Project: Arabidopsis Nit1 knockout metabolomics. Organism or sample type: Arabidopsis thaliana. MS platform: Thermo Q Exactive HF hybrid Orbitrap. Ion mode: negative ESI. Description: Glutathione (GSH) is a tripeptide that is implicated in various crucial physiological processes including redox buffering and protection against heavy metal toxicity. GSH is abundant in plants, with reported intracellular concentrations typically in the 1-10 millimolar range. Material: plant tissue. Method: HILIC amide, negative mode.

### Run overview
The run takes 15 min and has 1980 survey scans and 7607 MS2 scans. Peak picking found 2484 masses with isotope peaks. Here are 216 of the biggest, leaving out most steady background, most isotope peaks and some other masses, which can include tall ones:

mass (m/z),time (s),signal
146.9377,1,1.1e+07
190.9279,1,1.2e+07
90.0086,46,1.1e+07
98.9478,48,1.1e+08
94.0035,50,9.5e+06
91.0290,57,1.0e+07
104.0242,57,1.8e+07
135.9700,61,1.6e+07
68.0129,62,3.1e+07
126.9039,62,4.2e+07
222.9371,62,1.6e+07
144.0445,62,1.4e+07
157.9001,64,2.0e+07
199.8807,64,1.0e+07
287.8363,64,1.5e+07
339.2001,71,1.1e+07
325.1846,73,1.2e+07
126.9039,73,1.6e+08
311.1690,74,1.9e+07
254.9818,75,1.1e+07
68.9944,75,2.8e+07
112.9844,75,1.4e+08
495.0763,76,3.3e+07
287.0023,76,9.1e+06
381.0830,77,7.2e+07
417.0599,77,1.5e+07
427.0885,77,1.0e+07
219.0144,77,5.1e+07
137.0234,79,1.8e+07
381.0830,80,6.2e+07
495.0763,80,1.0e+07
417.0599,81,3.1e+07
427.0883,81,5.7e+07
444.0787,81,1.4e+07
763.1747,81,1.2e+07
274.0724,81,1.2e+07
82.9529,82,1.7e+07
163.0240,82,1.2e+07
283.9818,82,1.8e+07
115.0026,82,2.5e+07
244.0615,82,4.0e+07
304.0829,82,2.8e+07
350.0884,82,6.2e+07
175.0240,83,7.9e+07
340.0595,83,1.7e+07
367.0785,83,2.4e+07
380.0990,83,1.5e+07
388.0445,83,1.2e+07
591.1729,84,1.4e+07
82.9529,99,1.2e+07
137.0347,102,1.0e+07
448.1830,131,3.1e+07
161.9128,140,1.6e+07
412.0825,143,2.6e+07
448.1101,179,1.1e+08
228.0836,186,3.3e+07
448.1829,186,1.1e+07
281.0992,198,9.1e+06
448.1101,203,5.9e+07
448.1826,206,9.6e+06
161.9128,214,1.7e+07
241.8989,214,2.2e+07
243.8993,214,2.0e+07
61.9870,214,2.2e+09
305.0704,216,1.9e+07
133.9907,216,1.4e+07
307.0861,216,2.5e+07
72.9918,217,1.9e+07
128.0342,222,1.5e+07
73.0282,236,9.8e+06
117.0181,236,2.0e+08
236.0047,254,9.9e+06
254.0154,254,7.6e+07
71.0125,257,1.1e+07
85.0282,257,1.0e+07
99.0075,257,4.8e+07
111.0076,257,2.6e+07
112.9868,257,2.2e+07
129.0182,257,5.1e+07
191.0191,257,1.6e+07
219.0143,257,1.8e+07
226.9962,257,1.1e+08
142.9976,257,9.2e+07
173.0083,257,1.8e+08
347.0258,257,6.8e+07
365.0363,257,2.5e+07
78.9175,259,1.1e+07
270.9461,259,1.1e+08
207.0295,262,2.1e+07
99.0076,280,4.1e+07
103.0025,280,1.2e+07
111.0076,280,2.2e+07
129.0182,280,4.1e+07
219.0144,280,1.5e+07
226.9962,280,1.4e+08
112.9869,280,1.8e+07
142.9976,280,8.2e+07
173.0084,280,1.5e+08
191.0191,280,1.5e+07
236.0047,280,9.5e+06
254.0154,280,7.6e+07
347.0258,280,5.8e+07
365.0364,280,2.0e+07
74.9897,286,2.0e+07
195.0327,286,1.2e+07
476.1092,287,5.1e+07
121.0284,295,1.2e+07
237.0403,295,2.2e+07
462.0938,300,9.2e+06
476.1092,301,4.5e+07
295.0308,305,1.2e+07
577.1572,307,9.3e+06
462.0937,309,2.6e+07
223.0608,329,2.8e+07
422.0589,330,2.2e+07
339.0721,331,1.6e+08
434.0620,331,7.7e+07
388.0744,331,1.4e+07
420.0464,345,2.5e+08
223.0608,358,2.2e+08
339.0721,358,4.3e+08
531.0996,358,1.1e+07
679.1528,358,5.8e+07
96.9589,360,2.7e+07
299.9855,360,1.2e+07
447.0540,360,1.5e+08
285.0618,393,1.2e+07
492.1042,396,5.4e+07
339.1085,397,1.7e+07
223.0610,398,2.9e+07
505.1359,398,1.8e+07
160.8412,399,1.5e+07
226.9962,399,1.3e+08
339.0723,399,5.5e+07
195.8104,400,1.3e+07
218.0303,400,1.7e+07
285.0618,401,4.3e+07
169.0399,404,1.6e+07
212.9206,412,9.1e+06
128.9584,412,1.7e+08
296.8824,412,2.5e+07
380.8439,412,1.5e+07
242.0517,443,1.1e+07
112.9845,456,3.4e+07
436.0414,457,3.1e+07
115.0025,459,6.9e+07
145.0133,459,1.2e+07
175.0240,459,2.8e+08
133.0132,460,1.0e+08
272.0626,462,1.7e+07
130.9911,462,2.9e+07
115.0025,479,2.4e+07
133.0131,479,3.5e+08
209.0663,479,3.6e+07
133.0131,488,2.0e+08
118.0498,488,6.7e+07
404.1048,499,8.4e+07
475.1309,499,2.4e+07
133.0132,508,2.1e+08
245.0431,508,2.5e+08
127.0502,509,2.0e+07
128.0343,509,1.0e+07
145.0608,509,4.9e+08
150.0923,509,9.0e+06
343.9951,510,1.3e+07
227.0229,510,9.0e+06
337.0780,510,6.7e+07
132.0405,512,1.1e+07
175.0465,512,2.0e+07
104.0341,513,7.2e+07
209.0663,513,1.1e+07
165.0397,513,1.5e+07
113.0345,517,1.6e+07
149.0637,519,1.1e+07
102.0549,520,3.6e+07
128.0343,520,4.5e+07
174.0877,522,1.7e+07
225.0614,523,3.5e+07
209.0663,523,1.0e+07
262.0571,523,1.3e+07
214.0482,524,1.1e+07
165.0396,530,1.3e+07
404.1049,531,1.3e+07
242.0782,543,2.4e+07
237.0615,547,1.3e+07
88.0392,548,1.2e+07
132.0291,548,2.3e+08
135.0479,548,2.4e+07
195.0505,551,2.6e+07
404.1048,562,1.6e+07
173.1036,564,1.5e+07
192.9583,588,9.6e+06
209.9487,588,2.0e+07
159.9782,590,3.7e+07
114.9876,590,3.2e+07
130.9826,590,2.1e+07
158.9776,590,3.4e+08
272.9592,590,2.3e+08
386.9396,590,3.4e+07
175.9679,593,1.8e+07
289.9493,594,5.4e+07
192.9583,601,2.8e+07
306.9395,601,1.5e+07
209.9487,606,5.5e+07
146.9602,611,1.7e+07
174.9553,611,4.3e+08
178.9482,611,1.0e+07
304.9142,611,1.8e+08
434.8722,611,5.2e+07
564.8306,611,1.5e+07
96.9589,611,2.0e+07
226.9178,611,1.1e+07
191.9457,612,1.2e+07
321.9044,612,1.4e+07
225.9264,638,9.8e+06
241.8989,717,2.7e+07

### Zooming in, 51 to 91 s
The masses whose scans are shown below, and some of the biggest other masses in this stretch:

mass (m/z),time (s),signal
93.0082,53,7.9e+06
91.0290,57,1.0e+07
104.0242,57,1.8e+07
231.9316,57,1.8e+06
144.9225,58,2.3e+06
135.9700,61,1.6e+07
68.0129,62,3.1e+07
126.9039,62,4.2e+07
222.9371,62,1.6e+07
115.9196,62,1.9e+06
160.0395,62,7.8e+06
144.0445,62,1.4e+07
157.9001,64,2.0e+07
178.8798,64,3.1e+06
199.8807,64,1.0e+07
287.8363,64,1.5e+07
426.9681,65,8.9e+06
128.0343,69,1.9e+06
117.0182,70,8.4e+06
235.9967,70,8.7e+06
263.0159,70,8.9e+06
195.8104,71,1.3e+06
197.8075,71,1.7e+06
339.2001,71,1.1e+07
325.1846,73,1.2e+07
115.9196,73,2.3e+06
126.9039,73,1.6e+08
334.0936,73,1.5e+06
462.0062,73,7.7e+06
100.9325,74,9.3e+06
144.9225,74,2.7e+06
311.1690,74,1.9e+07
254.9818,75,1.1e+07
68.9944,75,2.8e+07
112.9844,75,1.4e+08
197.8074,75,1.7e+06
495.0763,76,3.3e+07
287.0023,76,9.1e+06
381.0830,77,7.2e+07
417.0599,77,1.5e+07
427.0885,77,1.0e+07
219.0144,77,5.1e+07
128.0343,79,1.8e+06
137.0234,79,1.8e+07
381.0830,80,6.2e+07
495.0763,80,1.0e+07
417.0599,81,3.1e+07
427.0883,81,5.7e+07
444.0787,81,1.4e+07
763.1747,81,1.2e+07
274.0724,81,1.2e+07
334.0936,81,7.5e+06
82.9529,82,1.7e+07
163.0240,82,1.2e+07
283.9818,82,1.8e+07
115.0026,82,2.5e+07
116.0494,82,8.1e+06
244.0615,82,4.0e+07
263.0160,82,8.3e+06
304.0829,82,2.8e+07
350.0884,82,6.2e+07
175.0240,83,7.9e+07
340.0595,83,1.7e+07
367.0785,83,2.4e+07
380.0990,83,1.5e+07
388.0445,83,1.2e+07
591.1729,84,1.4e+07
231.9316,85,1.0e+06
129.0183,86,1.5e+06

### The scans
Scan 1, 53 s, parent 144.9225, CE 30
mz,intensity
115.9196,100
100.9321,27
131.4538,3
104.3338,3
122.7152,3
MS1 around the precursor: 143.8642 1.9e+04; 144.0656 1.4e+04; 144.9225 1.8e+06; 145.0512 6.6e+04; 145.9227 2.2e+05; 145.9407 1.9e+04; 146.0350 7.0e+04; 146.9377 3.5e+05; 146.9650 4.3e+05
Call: Reads as inorganic or metal-containing ion.

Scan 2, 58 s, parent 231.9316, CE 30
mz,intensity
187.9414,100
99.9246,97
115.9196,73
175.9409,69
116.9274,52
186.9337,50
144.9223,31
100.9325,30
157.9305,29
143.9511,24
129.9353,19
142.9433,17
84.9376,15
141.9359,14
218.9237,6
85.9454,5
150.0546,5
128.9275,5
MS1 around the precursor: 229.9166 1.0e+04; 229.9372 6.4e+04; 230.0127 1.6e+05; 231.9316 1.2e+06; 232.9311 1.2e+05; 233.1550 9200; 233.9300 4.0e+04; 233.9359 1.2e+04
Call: Reads as inorganic or metal-containing ion.

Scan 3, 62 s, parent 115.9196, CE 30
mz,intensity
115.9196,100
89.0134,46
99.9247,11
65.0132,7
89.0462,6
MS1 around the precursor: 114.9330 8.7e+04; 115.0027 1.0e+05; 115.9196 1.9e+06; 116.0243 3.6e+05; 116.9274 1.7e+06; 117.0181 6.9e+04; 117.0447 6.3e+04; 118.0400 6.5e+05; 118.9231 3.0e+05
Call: Reads as inorganic or metal-containing ion. This scan alone may not settle the call.

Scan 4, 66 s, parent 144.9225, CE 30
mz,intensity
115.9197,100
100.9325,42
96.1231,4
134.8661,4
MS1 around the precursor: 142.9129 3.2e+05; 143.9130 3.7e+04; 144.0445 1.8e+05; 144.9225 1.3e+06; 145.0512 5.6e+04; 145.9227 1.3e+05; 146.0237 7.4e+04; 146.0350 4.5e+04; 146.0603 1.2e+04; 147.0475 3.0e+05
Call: Reads as inorganic or metal-containing ion. This scan alone may not settle the call.

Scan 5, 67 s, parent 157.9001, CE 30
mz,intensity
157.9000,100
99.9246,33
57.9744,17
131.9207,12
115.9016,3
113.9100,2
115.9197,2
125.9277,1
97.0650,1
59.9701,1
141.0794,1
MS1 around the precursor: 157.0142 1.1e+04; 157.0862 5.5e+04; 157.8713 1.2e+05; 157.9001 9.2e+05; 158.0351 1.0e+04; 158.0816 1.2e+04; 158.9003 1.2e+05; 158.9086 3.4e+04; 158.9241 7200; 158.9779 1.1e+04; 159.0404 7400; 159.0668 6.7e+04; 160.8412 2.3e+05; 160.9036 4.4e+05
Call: Reads as inorganic or metal-containing ion.

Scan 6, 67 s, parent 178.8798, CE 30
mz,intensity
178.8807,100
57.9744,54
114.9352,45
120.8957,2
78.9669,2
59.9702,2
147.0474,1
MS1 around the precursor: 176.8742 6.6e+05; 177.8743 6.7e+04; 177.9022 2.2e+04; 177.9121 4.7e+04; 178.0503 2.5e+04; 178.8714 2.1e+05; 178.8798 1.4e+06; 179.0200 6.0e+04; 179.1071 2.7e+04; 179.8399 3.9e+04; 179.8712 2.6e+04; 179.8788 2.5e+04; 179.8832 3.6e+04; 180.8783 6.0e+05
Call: Reads as inorganic or metal-containing ion.

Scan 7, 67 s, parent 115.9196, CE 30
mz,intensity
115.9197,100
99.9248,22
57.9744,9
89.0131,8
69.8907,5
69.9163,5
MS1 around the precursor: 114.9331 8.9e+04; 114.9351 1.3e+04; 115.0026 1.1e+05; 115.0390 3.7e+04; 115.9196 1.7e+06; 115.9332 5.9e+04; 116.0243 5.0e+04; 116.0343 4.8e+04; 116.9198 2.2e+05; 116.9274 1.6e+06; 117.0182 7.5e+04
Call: Reads as inorganic or metal-containing ion.

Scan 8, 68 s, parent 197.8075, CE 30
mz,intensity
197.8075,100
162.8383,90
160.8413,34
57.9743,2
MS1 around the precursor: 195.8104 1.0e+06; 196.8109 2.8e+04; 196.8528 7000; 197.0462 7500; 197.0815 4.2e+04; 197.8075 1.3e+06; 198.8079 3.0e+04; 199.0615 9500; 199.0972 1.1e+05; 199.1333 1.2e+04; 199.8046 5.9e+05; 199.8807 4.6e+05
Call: Reads as inorganic or metal-containing ion. This scan alone may not settle the call.

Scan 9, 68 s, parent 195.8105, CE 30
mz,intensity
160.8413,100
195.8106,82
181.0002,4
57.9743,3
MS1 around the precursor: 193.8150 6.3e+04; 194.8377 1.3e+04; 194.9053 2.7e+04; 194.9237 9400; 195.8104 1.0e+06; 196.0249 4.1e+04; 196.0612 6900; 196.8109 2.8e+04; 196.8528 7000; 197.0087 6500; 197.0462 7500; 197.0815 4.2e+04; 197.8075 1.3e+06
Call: Reads as inorganic or metal-containing ion.

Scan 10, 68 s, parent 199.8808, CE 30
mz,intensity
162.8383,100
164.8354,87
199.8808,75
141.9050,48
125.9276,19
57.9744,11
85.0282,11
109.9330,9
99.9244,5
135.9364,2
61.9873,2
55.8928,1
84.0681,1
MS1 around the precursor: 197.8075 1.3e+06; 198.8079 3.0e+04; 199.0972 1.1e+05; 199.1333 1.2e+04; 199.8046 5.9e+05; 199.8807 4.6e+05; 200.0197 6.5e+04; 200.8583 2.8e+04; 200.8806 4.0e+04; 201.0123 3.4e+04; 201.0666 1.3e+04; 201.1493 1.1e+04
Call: Reads as inorganic or metal-containing ion. The spectrum may be mixed.

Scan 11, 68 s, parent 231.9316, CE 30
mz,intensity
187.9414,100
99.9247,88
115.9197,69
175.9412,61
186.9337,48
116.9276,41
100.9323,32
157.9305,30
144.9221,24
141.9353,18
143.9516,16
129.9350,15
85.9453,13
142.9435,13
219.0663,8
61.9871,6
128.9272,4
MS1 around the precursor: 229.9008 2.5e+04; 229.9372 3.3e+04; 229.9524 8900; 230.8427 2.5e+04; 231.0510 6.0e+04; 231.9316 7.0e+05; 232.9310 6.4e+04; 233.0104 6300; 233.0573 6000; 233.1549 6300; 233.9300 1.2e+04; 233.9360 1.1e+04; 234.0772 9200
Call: Reads as inorganic or metal-containing ion.

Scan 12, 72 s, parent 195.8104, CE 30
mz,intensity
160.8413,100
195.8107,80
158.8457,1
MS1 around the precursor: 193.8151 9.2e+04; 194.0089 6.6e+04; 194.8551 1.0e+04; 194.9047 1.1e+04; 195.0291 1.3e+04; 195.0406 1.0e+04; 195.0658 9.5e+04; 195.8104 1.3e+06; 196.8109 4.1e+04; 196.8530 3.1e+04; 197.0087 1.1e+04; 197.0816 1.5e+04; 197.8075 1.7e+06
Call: Reads as inorganic or metal-containing ion.

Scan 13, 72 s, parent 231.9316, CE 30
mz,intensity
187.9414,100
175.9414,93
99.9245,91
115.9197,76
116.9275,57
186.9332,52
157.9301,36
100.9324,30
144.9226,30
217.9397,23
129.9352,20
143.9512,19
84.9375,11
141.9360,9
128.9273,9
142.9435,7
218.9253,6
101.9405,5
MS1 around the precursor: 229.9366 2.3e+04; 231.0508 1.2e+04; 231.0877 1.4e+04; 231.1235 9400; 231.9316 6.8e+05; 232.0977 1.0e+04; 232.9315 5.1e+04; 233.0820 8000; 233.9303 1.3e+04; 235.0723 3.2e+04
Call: Reads as inorganic or metal-containing ion.

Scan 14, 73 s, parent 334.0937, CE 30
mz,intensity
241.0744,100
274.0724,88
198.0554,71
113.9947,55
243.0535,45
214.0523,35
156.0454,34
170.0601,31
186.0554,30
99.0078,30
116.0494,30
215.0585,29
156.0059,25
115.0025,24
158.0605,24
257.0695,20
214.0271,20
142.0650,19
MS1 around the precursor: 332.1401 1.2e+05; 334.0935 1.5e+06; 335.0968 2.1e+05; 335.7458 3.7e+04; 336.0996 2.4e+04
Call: Neutral losses: C6H8O6 to 158.0605. Fragment formulas: 198.0554 C12H8NO2-, 170.0601 C11H8NO-. Ion formula probably C16H16NO7-.

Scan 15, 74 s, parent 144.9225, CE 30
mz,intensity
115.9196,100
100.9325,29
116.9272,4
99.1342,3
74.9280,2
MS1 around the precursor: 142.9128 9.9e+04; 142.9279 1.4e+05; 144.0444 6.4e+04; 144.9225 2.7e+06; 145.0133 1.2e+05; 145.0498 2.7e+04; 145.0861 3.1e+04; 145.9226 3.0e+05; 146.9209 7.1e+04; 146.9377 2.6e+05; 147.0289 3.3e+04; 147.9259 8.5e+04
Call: Reads as inorganic or metal-containing ion.

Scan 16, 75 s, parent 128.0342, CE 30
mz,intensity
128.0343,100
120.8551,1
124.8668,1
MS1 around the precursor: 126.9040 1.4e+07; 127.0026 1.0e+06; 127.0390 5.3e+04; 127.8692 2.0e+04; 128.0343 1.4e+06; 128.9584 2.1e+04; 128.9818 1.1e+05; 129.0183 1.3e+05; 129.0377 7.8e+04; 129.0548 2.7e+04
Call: Ion formula probably C5H6NO3-. This scan alone may not settle the call.

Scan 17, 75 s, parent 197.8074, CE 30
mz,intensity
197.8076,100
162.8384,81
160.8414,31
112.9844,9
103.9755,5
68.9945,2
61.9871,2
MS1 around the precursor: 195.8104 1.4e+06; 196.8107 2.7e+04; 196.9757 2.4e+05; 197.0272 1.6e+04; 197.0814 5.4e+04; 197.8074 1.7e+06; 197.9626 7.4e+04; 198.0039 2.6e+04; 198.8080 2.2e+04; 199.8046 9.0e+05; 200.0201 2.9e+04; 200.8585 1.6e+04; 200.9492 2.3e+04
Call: Reads as inorganic or metal-containing ion. This scan alone may not settle the call.

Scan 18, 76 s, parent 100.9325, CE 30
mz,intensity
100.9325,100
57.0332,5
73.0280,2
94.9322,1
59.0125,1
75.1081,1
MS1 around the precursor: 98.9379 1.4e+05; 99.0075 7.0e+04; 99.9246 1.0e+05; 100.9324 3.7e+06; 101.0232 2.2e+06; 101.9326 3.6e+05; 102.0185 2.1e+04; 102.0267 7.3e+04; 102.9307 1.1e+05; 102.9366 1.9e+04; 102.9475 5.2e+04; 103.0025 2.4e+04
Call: No confident formula. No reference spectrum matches.

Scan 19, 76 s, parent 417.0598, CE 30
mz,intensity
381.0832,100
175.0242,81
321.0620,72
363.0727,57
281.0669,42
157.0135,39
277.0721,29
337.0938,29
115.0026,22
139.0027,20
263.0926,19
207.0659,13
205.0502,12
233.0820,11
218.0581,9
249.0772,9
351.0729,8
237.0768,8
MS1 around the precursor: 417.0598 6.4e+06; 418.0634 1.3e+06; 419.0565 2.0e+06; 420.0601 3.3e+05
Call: Composition C17H18ClO10-; not identified further. Another ion of the same compound would help confirm this.

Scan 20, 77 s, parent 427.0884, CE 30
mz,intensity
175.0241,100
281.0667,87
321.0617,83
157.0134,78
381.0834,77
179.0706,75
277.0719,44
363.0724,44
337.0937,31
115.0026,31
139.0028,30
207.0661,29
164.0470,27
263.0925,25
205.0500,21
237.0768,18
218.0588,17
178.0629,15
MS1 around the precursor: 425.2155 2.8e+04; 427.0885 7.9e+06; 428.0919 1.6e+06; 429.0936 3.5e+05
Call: Elutes with scan 19, and the two masses fit one molecule, C17H18O10, as [M+Cl]- there and [M+HCOO]- here. That would make the ion C18H19O12-.

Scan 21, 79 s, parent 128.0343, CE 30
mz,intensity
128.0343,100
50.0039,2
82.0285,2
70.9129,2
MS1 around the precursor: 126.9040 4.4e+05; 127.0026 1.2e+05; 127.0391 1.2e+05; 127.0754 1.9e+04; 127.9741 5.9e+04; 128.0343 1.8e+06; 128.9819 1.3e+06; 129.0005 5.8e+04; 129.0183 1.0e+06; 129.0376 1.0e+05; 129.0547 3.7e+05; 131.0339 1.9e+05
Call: Neutral losses: CH2O2 to 82.0285. Composition C5H6NO3-; not identified further. This scan alone may not settle the call.

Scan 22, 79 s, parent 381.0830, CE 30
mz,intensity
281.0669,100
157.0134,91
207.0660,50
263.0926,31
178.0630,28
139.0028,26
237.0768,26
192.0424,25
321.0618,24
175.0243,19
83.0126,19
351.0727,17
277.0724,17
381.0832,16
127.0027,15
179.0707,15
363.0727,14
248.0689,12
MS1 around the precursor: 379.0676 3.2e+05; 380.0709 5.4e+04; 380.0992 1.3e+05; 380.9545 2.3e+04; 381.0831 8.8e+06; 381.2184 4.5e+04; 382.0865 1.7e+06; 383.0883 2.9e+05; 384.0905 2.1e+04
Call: Assigned ions: 207.0660 C11H11O4-, 175.0243 C6H7O6-, 157.0134 C6H5O5-, 83.0126 C4H3O2-. Composition C17H17O10-; not identified further.

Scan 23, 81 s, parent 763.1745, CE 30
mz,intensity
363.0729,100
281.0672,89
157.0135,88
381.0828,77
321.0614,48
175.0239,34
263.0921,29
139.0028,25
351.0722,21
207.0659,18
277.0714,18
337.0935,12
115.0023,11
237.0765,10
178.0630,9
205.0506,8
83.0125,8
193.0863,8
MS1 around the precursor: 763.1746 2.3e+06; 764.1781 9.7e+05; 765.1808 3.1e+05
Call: Comes out with scan 22, and the two masses fit one molecule, C17H18O10, as [M-H]- there and [2M-H]- here. That would make the ion C34H35O20-.

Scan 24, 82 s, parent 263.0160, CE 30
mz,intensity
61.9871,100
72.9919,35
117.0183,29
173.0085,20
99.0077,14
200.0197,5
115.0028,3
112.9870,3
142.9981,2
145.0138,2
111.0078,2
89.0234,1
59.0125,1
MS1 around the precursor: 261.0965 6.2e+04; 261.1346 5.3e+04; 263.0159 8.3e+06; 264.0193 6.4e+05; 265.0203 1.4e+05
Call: Assigned product ions: 117.0183 C4H5O4-, 72.9919 C2HO3-. Ion formula probably C7H7N2O9-.

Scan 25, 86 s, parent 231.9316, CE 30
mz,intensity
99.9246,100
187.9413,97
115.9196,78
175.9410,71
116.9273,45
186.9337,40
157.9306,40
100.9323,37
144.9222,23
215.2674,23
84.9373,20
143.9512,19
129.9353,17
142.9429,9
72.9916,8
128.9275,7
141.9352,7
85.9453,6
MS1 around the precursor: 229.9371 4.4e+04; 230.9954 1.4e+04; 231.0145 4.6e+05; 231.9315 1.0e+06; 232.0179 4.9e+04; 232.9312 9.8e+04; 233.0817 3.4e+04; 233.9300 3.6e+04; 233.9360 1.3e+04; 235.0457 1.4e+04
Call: Reads as inorganic or metal-containing ion.

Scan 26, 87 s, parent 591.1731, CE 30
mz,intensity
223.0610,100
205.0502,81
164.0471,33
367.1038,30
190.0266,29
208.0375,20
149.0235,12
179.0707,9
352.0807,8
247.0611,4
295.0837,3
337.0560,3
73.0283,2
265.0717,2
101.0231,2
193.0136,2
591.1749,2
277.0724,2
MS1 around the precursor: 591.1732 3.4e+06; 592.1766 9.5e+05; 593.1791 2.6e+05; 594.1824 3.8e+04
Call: Fragment formulas: 205.0502 C11H9O4-, 179.0707 C10H11O3-, 149.0235 C8H5O3-. Composition C28H31O14-; not identified further.

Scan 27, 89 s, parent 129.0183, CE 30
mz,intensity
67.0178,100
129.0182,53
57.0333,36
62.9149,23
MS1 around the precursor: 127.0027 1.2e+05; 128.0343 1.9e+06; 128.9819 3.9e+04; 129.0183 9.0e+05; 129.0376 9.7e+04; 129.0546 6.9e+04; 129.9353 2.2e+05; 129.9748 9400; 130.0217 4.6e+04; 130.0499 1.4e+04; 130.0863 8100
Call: Composition C5H5O4-; not identified further. This scan alone may not settle the call.

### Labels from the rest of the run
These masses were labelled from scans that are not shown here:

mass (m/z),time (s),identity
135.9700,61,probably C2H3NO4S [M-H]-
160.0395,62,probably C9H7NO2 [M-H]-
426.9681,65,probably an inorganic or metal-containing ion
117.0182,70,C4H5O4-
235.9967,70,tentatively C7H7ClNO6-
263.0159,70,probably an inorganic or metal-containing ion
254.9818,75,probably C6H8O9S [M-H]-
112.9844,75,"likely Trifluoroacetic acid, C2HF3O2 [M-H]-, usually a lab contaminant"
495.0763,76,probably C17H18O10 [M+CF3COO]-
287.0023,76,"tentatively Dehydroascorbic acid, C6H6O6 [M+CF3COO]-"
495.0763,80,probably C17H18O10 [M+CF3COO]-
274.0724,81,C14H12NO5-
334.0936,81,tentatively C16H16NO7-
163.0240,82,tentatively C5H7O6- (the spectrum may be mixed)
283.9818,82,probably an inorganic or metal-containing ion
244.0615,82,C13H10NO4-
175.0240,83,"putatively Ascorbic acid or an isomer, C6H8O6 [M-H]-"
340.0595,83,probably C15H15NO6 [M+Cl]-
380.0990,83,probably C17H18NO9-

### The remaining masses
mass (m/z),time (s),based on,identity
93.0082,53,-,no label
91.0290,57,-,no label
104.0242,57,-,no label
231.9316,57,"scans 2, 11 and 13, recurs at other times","probably an inorganic or metal-containing ion (perhaps background, or a peak's tail)"
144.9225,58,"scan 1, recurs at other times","probably an inorganic or metal-containing ion (perhaps background, or a peak's tail)"
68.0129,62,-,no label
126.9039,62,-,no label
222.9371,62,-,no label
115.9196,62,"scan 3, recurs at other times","probably an inorganic or metal-containing ion (perhaps background, or a peak's tail)"
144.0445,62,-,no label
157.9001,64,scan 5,probably an inorganic or metal-containing ion
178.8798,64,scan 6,probably an inorganic or metal-containing ion
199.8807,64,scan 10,probably an inorganic or metal-containing ion
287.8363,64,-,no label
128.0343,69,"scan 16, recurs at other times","tentatively C5H6NO3- (perhaps background, or a peak's tail)"
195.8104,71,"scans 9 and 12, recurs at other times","probably an inorganic or metal-containing ion (perhaps background, or a peak's tail)"
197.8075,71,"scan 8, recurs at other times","probably an inorganic or metal-containing ion (perhaps background, or a peak's tail)"
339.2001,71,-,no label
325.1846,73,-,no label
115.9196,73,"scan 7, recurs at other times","probably an inorganic or metal-containing ion (perhaps background, or a peak's tail)"
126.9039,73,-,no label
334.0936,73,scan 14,tentatively C16H16NO7-
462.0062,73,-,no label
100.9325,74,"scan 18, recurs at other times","no label (perhaps background, or a peak's tail)"
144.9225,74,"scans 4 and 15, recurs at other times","probably an inorganic or metal-containing ion (perhaps background, or a peak's tail)"
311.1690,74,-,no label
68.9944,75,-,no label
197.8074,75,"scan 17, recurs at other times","probably an inorganic or metal-containing ion (perhaps background, or a peak's tail)"
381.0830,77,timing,probably [M-H]- of the molecule that gives 495.0763 (C17H18O10)
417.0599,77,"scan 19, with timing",probably [M+Cl]- of the molecule that gives 495.0763 (C17H18O10)
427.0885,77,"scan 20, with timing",probably [M+HCOO]- of the molecule that gives 495.0763 (C17H18O10)
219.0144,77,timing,probably [M+HCOO]- of the molecule that gives 287.0023 (tentatively Dehydroascorbic acid)
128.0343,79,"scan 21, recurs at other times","probably C5H6NO3- (perhaps background, or a peak's tail)"
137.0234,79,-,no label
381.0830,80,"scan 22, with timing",probably [M-H]- of the molecule that gives 495.0763 (C17H18O10)
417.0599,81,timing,probably [M+Cl]- of the molecule that gives 495.0763 (C17H18O10)
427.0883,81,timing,probably [M+HCOO]- of the molecule that gives 495.0763 (C17H18O10)
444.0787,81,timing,probably [M+NO3]- of the molecule that gives 495.0763 (C17H18O10)
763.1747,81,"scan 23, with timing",probably [2M-H]- of the molecule that gives 495.0763 (C17H18O10)
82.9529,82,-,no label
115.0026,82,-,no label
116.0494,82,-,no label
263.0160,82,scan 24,tentatively C7H7N2O9-
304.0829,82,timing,probably [M-H]- of the molecule that gives 340.0595 (C15H15NO6)
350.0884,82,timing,probably [M+HCOO]- of the molecule that gives 340.0595 (C15H15NO6)
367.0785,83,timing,probably [M+NO3]- of the molecule that gives 340.0595 (C15H15NO6)
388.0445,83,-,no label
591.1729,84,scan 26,C28H31O14-
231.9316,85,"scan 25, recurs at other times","probably an inorganic or metal-containing ion (perhaps background, or a peak's tail)"
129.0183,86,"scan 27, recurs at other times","probably C5H5O4- (perhaps background, or a peak's tail)"

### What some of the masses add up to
- At 76 s, 4 masses probably come from one molecule, C17H18O10: 495.0763 [M+CF3COO]-, 381.0830 [M-H]-, 427.0885 [M+HCOO]- and 417.0599 [M+Cl]-.
- At 76 s, 2 masses probably come from one molecule, tentatively Dehydroascorbic acid (C6H6O6): 287.0023 [M+CF3COO]- and 219.0144 [M+HCOO]-.
- At 80 s, 6 masses probably come from one molecule, C17H18O10: 495.0763 [M+CF3COO]-, 381.0830 [M-H]-, 427.0883 [M+HCOO]-, 417.0599 [M+Cl]-, 444.0787 [M+NO3]- and 763.1747 [2M-H]-.
- At 83 s, 4 masses probably come from one molecule, C15H15NO6: 340.0595 [M+Cl]-, 304.0829 [M-H]-, 350.0884 [M+HCOO]- and 367.0785 [M+NO3]-.